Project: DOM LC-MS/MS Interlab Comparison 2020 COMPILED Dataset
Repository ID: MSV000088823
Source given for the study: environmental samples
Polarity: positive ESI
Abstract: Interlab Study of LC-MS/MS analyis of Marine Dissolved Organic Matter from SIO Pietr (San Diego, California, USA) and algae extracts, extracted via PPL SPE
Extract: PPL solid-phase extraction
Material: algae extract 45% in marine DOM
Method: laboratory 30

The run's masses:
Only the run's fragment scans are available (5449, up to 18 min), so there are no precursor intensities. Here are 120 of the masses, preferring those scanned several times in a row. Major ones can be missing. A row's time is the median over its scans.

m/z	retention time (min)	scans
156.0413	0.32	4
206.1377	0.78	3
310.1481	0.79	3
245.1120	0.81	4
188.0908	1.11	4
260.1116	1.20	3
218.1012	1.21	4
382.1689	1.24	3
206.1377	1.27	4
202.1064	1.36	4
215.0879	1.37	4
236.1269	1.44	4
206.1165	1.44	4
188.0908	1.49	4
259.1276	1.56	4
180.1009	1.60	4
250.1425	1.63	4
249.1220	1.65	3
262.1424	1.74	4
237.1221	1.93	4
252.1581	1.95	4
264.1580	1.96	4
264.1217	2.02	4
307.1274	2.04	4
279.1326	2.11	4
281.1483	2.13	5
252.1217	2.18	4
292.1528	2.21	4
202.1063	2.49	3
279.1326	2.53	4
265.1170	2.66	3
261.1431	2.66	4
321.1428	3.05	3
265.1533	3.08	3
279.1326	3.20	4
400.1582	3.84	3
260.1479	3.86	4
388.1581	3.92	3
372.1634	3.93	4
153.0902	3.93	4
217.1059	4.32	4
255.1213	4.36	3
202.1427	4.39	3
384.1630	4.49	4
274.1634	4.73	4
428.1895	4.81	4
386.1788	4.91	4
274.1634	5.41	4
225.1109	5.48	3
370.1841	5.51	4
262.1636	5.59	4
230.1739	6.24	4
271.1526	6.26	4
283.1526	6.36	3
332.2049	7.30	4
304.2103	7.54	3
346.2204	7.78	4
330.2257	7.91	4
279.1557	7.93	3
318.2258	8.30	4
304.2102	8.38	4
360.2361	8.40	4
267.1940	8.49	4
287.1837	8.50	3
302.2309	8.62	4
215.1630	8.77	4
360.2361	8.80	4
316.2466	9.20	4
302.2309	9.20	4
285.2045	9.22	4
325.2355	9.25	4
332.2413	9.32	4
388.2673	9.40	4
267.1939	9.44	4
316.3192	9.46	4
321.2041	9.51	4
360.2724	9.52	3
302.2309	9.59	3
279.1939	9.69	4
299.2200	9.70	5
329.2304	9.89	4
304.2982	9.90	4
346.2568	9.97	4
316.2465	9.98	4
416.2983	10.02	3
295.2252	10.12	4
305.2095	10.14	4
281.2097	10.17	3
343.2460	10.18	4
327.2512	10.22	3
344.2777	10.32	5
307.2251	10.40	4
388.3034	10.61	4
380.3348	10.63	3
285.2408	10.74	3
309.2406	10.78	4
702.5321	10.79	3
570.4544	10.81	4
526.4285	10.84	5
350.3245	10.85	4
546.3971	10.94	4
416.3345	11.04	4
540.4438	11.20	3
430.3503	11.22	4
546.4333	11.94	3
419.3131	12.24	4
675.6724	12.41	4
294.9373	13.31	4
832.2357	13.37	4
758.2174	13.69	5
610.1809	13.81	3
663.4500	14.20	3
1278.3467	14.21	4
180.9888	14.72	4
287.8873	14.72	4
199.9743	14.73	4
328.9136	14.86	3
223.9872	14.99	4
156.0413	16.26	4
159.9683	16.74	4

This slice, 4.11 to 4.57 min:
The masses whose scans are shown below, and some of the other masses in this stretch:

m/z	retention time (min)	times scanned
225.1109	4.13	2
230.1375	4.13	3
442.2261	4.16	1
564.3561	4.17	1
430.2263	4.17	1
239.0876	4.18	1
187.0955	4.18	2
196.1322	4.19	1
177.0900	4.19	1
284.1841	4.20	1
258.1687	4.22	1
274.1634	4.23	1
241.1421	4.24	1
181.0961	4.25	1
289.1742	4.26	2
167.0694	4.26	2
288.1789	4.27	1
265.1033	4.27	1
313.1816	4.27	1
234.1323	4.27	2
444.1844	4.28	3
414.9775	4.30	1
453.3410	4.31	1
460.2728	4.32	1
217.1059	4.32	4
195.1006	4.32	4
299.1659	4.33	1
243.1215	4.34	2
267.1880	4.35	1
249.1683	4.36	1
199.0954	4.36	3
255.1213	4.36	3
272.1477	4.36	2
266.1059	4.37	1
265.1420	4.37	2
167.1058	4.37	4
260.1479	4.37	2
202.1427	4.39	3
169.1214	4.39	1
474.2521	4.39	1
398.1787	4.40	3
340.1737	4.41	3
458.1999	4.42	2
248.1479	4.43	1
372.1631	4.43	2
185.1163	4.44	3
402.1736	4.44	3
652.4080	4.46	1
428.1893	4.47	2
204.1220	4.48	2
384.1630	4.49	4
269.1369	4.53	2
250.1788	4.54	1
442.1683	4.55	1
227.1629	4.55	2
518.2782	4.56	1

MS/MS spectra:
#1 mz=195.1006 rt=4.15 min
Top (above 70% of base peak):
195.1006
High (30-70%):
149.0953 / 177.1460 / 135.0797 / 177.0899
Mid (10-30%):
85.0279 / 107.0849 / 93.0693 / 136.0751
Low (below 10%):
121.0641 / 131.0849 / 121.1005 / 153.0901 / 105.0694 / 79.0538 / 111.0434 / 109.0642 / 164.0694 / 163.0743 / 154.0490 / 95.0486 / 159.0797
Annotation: Composition C11H15O3+; not identified further.
Assigned peaks: 79.0538 C6H7+ (C5H8O3 lost) | 85.0279 C4H5O2+ (C7H10O lost) | 93.0693 C7H9+ (C4H6O3 lost) | 95.0486 C6H7O+ (C5H8O2 lost) | 105.0694 C8H9+ (C3H6O3 lost) | 107.0849 C8H11+ (C3H4O3 lost) | 109.0642 C7H9O+ (C4H6O2 lost) | 111.0434 C6H7O2+ (C5H8O lost) | 121.0641 C8H9O+ (C3H6O2 lost) | 131.0849 C10H11+ (CH2O2 + H2O lost) | 135.0797 C9H11O+ (C2H4O2 lost) | 149.0953 C10H13O+ (CH2O2 lost) | 153.0901 C9H13O2+ (C2H2O lost) | 159.0797 C11H11O+ (2 H2O lost) | 163.0743 C10H11O2+ (CH4O lost) | 177.0899 C11H13O2+ (H2O lost) | 195.1006 C11H15O3+ precursor

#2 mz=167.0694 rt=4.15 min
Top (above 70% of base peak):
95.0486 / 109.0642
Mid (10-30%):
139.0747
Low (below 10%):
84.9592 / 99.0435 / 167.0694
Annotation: Composition C9H11O3+; not identified further.
Assigned peaks: 95.0486 C6H7O+ (C3H4O2 lost) | 99.0435 C5H7O2+ (C4H4O lost) | 109.0642 C7H9O+ (C2H2O2 lost) | 139.0747 C8H11O2+ (CO lost) | 167.0694 C9H11O3+ precursor

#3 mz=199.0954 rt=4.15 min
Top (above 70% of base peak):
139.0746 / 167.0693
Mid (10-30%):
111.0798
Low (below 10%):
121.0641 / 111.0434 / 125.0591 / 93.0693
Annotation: Composition C10H15O4+; not identified further.
Assigned peaks: 93.0693 C7H9+ (C3H6O4 lost) | 111.0434 C6H7O2+ (C4H8O2 lost) | 111.0798 C7H11O+ (C3H4O3 lost) | 121.0641 C8H9O+ (C2H6O3 lost) | 125.0591 C7H9O2+ (C3H6O2 lost) | 139.0746 C8H11O2+ (C2H4O2 lost) | 167.0693 C9H11O3+ (CH4O lost)

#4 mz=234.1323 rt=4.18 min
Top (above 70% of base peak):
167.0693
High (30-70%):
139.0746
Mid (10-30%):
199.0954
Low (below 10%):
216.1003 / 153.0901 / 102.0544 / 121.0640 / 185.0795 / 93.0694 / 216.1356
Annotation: Ion C10H20NO5+, likely [M+NH4]+ of C10H16O5; structure open.
Assigned peaks: 93.0694 C7H9+ | 121.0640 C8H9O+ | 139.0746 C8H11O2+ | 153.0901 C9H13O2+ | 167.0693 C9H11O3+ | 185.0795 C9H13O4+ | 199.0954 C10H15O4+ (H2O + NH3 lost)

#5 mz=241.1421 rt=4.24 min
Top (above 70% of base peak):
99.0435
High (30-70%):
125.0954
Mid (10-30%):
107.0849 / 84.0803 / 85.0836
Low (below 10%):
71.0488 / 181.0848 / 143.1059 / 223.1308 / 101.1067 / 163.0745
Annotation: By mass alone: 143.1059 C8H15O2+, 125.0954 C8H13O+, 107.0849 C8H11+, 99.0435 C5H7O2+, 84.0803 C5H10N+, 71.0488 C4H7O+. Formula: undetermined. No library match.

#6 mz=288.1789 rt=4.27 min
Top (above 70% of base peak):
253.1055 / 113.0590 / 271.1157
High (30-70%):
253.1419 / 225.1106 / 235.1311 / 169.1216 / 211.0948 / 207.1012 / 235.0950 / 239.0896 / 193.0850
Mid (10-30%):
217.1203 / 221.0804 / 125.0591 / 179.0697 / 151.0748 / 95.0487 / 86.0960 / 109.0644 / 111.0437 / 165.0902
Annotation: Ion C14H26NO5+, likely [M+H]+ of C14H25NO5; structure open. This scan alone may not settle the call.
Assigned peaks: 86.0960 C5H12N+ | 95.0487 C6H7O+ (C8H19NO4 lost) | 109.0644 C7H9O+ (C7H17NO4 lost) | 111.0437 C6H7O2+ (C8H19NO3 lost) | 113.0590 C6H9O2+ (C8H17NO3 lost) | 125.0591 C7H9O2+ (C7H17NO3 lost) | 151.0748 C9H11O2+ | 169.1216 C10H17O2+ (C4H9NO3 lost) | 193.0850 C11H13O3+ | 207.1012 C12H15O3+ | 211.0948 C11H15O4+ | 217.1203 C14H17O2+ | 225.1106 C12H17O4+ | 235.1311 C14H19O3+ (2 H2O + NH3 lost) | 253.1419 C14H21O4+ (H2O + NH3 lost)

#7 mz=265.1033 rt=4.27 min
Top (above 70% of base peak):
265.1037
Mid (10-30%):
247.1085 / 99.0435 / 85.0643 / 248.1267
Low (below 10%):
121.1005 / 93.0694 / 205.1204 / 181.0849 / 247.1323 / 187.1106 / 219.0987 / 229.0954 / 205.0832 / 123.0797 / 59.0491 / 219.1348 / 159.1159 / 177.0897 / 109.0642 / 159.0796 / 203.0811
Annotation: Ion C12H18NaO5+, likely [M+Na]+ of C12H18O5; structure open.
Assigned peaks: 59.0491 C3H7O+ | 85.0643 C5H9O+ (C7H9NaO4 lost) | 93.0694 C7H9+ (C5H9NaO5 lost) | 99.0435 C5H7O2+ (C7H11NaO3 lost) | 109.0642 C7H9O+ (C5H9NaO4 lost) | 123.0797 C8H11O+ (C4H7NaO4 lost) | 159.0796 C11H11O+ | 177.0897 C11H13O2+ | 181.0849 C10H13O3+ (C2H5NaO2 lost) | 205.0832 C10H14NaO3+ (C2H4O2 lost) | 219.0987 C11H16NaO3+ (CH2O2 lost) | 265.1037 C12H18NaO5+ precursor

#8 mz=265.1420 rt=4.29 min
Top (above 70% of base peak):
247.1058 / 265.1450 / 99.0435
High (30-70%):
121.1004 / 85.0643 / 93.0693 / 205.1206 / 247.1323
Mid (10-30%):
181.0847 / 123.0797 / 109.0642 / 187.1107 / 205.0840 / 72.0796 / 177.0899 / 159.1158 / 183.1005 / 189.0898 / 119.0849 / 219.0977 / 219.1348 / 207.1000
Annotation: Neutral losses: H2O to 247.1323, C2H4O2 to 205.1206, C6H10O4 to 119.0849. By mass alone: 159.1158 C12H15+, 123.0797 C8H11O+, 119.0849 C9H11+, 109.0642 C7H9O+, 99.0435 C5H7O2+, 93.0693 C7H9+, 85.0643 C5H9O+. Formula: undetermined. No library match.

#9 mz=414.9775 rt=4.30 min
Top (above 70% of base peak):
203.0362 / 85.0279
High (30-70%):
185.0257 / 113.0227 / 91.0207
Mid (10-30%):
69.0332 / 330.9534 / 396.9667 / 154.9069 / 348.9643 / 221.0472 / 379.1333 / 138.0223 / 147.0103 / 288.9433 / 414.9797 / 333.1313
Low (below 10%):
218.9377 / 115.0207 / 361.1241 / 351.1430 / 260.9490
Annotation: Neutral losses: H2O to 396.9667. By mass alone: 113.0227 C5H5O3+, 85.0279 C4H5O2+, 69.0332 C4H5O+. Formula: undetermined. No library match.

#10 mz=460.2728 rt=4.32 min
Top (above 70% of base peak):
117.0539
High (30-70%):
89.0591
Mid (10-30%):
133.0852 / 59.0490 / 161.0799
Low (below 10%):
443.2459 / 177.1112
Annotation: [M+NH4]+ of C19H38O11, probably COC(=O)COCCOCCOCCOCCOCCOCCOCCOCCO. Class: Carboxylic acids and derivatives.
Possible structures for C19H38O11 [M+NH4]+ (probability): COC(=O)COCCOCCOCCOCCOCCOCCOCCOCCO, p=73% | O=C(O)CCOCCOCCOCCOCCOCCOCCOCCOCCO, p=5% | other, p=22%
Assigned peaks: 59.0490 C3H7O+ | 89.0591 C4H9O2+ | 117.0539 C5H9O3+ | 133.0852 C6H13O3+ | 161.0799 C7H13O4+ | 177.1112 C8H17O4+ | 443.2459 C19H39O11+ (NH3 lost)

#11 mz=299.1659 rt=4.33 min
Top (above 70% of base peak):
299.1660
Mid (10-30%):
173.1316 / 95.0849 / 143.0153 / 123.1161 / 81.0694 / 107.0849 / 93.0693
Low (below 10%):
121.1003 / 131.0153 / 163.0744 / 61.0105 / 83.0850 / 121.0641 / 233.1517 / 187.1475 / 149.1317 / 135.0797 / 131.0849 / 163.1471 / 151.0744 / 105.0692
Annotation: Tentative composition C16H27O3S+.
Assigned peaks: 61.0105 C2H5S+ | 81.0694 C6H9+ | 83.0850 C6H11+ | 93.0693 C7H9+ | 95.0849 C7H11+ | 105.0692 C8H9+ (C8H18O3S lost) | 107.0849 C8H11+ (C8H16O3S lost) | 121.0641 C8H9O+ (C8H18O2S lost) | 123.1161 C9H15+ (C7H12O3S lost) | 131.0153 C5H7O2S+ (C11H20O lost) | 131.0849 C10H11+ | 135.0797 C9H11O+ (C7H16O2S lost) | 143.0153 C6H7O2S+ (C10H20O lost) | 149.1317 C11H17+ (C5H10O3S lost) | 151.0744 C9H11O2+ (C7H16OS lost) | 163.0744 C10H11O2+ | 163.1471 C12H19+ (C4H8O3S lost) | 173.1316 C13H17+ | 187.1475 C14H19+ | 233.1517 C15H21O2+ | 299.1660 C16H27O3S+ precursor

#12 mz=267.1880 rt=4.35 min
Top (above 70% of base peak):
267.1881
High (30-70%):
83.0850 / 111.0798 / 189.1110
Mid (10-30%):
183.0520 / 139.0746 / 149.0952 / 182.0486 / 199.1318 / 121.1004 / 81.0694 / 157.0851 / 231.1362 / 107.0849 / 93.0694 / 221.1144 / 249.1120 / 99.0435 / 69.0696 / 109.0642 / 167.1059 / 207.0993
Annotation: By mass alone: 107.0849 C8H11+, 93.0694 C7H9+, 83.0850 C6H11+, 81.0694 C6H9+, 69.0696 C5H9+. Formula: undetermined. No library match.

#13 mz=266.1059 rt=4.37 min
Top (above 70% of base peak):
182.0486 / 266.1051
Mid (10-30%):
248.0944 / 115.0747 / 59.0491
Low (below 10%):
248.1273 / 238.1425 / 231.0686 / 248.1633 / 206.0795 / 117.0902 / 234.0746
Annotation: Ion C11H16N5OS+, likely [M+H]+ of C11H15N5OS; structure open. This scan alone may not settle the call.
Possible structures for C11H15N5OS [M+H]+ (probability): CSc1nc(NCC=C(C)CO)c2[nH]cnc2n1, p=42% | other, p=58%
Assigned peaks: 59.0491 C3H7O+ | 182.0486 C6H8N5S+ (C5H8O lost) | 231.0686 C11H11N4S+ (H2O + NH3 lost) | 248.0944 C11H14N5S+ (H2O lost) | 266.1051 C11H16N5OS+ precursor

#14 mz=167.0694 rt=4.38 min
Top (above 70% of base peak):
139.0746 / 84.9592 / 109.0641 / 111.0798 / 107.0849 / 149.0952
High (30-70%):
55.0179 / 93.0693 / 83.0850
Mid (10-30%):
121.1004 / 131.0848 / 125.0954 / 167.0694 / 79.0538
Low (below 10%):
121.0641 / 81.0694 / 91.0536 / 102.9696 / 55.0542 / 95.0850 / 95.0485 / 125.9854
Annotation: Ion C9H11O3+, likely [M+H]+ of C9H10O3; structure open.
Assigned peaks: 55.0179 C3H3O+ (C6H8O2 lost) | 55.0542 C4H7+ (C5H4O3 lost) | 79.0538 C6H7+ (C3H4O3 lost) | 81.0694 C6H9+ (C3H2O3 lost) | 83.0850 C6H11+ (C3O3 lost) | 91.0536 C7H7+ (C2H4O3 lost) | 93.0693 C7H9+ (C2H2O3 lost) | 95.0485 C6H7O+ (C3H4O2 lost) | 95.0850 C7H11+ (C2O3 lost) | 109.0641 C7H9O+ (C2H2O2 lost) | 111.0798 C7H11O+ (C2O2 lost) | 121.0641 C8H9O+ (CH2O2 lost) | 139.0746 C8H11O2+ (CO lost) | 167.0694 C9H11O3+ precursor

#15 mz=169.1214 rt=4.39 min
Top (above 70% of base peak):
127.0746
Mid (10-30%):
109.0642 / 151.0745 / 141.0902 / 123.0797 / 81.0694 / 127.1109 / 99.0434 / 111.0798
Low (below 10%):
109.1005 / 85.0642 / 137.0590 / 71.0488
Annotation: Composition C10H17O2+; not identified further. This scan alone may not settle the call.
Assigned peaks: 71.0488 C4H7O+ (C6H10O lost) | 81.0694 C6H9+ (C4H8O2 lost) | 85.0642 C5H9O+ (C5H8O lost) | 99.0434 C5H7O2+ (C5H10 lost) | 109.0642 C7H9O+ (C3H8O lost) | 109.1005 C8H13+ (C2H4O2 lost) | 111.0798 C7H11O+ (C3H6O lost) | 123.0797 C8H11O+ (C2H6O lost) | 127.0746 C7H11O2+ (C3H6 lost) | 127.1109 C8H15O+ (C2H2O lost) | 141.0902 C8H13O2+ (C2H4 lost)

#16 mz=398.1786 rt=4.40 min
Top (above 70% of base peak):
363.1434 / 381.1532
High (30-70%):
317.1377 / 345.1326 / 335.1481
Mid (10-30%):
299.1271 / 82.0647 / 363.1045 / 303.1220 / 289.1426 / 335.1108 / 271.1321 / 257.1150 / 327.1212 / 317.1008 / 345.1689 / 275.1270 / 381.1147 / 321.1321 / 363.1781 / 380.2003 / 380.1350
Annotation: Composition C19H28NO8+; not identified further.

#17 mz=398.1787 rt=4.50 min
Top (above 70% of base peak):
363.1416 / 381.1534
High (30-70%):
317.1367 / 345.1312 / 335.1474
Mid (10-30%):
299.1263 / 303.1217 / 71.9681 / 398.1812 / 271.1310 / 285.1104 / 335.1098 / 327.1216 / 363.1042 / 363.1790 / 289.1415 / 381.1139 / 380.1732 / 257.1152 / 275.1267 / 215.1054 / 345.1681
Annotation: Ion C19H28NO8+, likely [M+NH4]+ of C19H24O8; structure open.
Assigned peaks: 215.1054 C14H15O2+ (C5H13NO6 lost) | 257.1152 C16H17O3+ | 271.1310 C17H19O3+ | 275.1267 C16H19O4+ (C3H9NO4 lost) | 285.1104 C17H17O4+ | 289.1415 C17H21O4+ (C2H7NO4 lost) | 299.1263 C18H19O4+ | 303.1217 C17H19O5+ | 317.1367 C18H21O5+ | 327.1216 C19H19O5+ | 335.1098 C17H19O7+ | 335.1474 C18H23O6+ (CH5NO2 lost) | 345.1312 C19H21O6+ (2 H2O + NH3 lost) | 363.1416 C19H23O7+ (H2O + NH3 lost) | 381.1534 C19H25O8+ (NH3 lost) | 398.1812 C19H28NO8+ precursor

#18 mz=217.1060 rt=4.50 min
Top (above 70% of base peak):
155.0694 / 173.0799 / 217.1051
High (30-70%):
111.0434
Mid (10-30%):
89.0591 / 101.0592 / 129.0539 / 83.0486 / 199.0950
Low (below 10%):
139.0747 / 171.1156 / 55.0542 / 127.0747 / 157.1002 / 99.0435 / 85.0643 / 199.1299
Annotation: This mass peaks at the same time as that of scan 4, and the two masses fit one molecule, C10H16O5, as [M+NH4]+ there and [M+H]+ here. The ion is then C10H17O5+.
Assigned peaks: 55.0542 C4H7+ (C6H10O5 lost) | 83.0486 C5H7O+ (C5H10O4 lost) | 85.0643 C5H9O+ (C5H8O4 lost) | 89.0591 C4H9O2+ (C6H8O3 lost) | 99.0435 C5H7O2+ (C5H10O3 lost) | 101.0592 C5H9O2+ (C5H8O3 lost) | 111.0434 C6H7O2+ (C4H10O3 lost) | 127.0747 C7H11O2+ (C3H6O3 lost) | 129.0539 C6H9O3+ (C4H8O2 lost) | 139.0747 C8H11O2+ (C2H6O3 lost) | 155.0694 C8H11O3+ (C2H6O2 lost) | 173.0799 C8H13O4+ (C2H4O lost) | 199.0950 C10H15O4+ (H2O lost) | 217.1051 C10H17O5+ precursor

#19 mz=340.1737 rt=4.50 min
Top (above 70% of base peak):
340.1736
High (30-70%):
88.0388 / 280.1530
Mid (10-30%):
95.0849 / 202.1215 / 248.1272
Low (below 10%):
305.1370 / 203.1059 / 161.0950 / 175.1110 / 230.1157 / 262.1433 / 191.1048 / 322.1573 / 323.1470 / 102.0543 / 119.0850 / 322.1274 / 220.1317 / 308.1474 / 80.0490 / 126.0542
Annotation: Composition C17H26NO6+; not identified further. Class: Carboxylic acids and derivatives.
Assigned peaks: 80.0490 C5H6N+ | 88.0388 C3H6NO2+ | 95.0849 C7H11+ | 102.0543 C4H8NO2+ | 119.0850 C9H11+ | 126.0542 C6H8NO2+ | 161.0950 C11H13O+ (C6H13NO5 lost) | 175.1110 C12H15O+ (C5H11NO5 lost) | 191.1048 C12H15O2+ (C5H11NO4 lost) | 202.1215 C13H16NO+ (C4H10O5 lost) | 203.1059 C13H15O2+ (C4H11NO4 lost) | 220.1317 C13H18NO2+ (C4H8O4 lost) | 230.1157 C14H16NO2+ | 248.1272 C14H18NO3+ (C3H8O3 lost) | 280.1530 C15H22NO4+ (C2H4O2 lost) | 305.1370 C17H21O5+ (H2O + NH3 lost) | 308.1474 C16H22NO5+ (CH4O lost) | 323.1470 C17H23O6+ (NH3 lost) | 340.1736 C17H26NO6+ precursor

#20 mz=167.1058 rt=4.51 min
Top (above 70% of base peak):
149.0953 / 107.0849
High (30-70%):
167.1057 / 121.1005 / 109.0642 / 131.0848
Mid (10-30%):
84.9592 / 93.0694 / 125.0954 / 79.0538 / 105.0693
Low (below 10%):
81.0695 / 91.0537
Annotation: Composition C10H15O2+; not identified further. Possibly formed in the source.
Assigned peaks: 79.0538 C6H7+ (C4H8O2 lost) | 81.0695 C6H9+ (C4H6O2 lost) | 91.0537 C7H7+ (C3H8O2 lost) | 93.0694 C7H9+ (C3H6O2 lost) | 105.0693 C8H9+ (C2H6O2 lost) | 107.0849 C8H11+ (C2H4O2 lost) | 109.0642 C7H9O+ (C3H6O lost) | 125.0954 C8H13O+ (C2H2O lost) | 131.0848 C10H11+ (2 H2O lost) | 149.0953 C10H13O+ (H2O lost) | 167.1057 C10H15O2+ precursor

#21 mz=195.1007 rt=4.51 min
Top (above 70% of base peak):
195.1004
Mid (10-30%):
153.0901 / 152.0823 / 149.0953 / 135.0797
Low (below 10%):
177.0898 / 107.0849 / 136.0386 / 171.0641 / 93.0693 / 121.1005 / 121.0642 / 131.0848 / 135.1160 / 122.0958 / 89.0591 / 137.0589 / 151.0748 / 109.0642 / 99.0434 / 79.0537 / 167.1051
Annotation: Composition C11H15O3+; not identified further.
Assigned peaks: 79.0537 C6H7+ (C5H8O3 lost) | 93.0693 C7H9+ (C4H6O3 lost) | 99.0434 C5H7O2+ (C6H8O lost) | 107.0849 C8H11+ (C3H4O3 lost) | 109.0642 C7H9O+ (C4H6O2 lost) | 121.0642 C8H9O+ (C3H6O2 lost) | 131.0848 C10H11+ (CH2O2 + H2O lost) | 135.0797 C9H11O+ (C2H4O2 lost) | 137.0589 C8H9O2+ (C3H6O lost) | 149.0953 C10H13O+ (CH2O2 lost) | 151.0748 C9H11O2+ (C2H4O lost) | 152.0823 C9H12O2+• | 153.0901 C9H13O2+ (C2H2O lost) | 167.1051 C10H15O2+ (CO lost) | 177.0898 C11H13O2+ (H2O lost) | 195.1004 C11H15O3+ precursor

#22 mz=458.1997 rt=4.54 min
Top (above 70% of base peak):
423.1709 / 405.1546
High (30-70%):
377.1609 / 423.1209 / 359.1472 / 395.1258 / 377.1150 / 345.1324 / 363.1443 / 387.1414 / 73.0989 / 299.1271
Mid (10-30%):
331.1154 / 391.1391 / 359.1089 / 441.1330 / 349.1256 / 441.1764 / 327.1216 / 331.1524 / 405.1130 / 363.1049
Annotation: Composition C21H32NO10+; not identified further. This scan alone may not settle the call.

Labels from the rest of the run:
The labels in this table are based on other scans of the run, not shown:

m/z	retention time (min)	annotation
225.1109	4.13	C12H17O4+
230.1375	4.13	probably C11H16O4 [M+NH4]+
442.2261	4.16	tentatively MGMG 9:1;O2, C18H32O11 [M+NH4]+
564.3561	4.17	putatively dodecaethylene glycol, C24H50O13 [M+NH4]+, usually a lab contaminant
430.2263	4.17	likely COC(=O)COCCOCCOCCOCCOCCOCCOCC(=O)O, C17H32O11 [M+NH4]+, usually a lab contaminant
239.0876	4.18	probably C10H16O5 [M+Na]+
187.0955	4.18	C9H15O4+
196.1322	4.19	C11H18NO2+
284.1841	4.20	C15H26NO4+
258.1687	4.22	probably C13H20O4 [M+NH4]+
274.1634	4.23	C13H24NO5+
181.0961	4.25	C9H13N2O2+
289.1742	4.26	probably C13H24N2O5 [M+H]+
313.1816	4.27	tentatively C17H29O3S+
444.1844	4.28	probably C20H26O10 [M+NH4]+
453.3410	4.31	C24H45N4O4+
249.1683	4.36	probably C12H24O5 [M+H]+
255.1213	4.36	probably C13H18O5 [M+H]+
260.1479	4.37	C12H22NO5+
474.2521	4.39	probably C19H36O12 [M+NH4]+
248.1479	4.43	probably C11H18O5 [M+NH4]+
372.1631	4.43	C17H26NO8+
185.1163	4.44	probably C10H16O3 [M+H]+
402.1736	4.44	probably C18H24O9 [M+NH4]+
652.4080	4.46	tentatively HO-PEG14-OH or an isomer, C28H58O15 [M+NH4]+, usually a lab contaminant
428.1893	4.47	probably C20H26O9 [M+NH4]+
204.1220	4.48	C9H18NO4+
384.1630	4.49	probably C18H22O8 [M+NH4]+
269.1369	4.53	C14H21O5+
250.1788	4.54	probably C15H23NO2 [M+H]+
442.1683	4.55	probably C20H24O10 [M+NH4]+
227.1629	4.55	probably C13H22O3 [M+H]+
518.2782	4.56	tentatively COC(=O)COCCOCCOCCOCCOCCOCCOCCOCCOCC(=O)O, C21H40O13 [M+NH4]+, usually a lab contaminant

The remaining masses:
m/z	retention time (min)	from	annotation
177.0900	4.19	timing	probably [M+H-2H2O]+ of the molecule that gives 230.1375 (C11H16O4)
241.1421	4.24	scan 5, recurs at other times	no label (perhaps background, or a peak's tail)
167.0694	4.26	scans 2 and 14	probably C9H10O3 [M+H]+
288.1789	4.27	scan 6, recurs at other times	probably C14H25NO5 [M+H]+ (perhaps background, or a peak's tail)
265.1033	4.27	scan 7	probably C12H18O5 [M+Na]+
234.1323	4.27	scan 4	probably C10H16O5 [M+NH4]+
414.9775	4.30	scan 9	no label
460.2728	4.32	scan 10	likely COC(=O)COCCOCCOCCOCCOCCOCCOCCOCCO, C19H38O11 [M+NH4]+, usually a lab contaminant
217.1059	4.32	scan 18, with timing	probably [M+H]+ of the molecule that gives 234.1323 (C10H16O5)
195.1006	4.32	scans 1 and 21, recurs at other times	C11H15O3+ (perhaps background, or a peak's tail)
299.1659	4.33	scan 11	tentatively C16H27O3S+
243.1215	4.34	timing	probably [M+H]+ of the molecule that gives 265.1033 (C12H18O5)
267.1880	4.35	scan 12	no label
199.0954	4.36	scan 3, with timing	probably [M+H-H2O]+ of the molecule that gives 234.1323 (C10H16O5)
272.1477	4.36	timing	probably [M+NH4]+ of the molecule that gives 255.1213 (C13H18O5)
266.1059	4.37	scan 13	probably C11H15N5OS [M+H]+
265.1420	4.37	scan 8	no label
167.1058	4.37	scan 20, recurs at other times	C10H15O2+ (perhaps background, or a peak's tail)
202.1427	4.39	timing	probably [M+NH4]+ of the molecule that gives 185.1163 (C10H16O3)
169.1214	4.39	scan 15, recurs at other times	probably C10H17O2+ (perhaps background, or a peak's tail)
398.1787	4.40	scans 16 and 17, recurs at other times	probably C19H24O8 [M+NH4]+ (perhaps background, or a peak's tail)
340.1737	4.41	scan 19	C17H26NO6+
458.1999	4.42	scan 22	probably C21H32NO10+

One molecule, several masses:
- At 4.13 min, 2 masses probably come from one molecule, C11H16O4: 230.1375 [M+NH4]+ and 177.0900 [M+H-2H2O]+.
- At 4.27 min, 2 masses probably come from one molecule, C12H18O5: 265.1033 [M+Na]+ and 243.1215 [M+H]+.
- At 4.27 min, 3 masses probably come from one molecule, C10H16O5: 234.1323 [M+NH4]+, 217.1059 [M+H]+ and 199.0954 [M+H-H2O]+.
- At 4.36 min, 2 masses probably come from one molecule, C13H18O5: 255.1213 [M+H]+ and 272.1477 [M+NH4]+.
- At 4.44 min, 2 masses probably come from one molecule, C10H16O3: 185.1163 [M+H]+ and 202.1427 [M+NH4]+.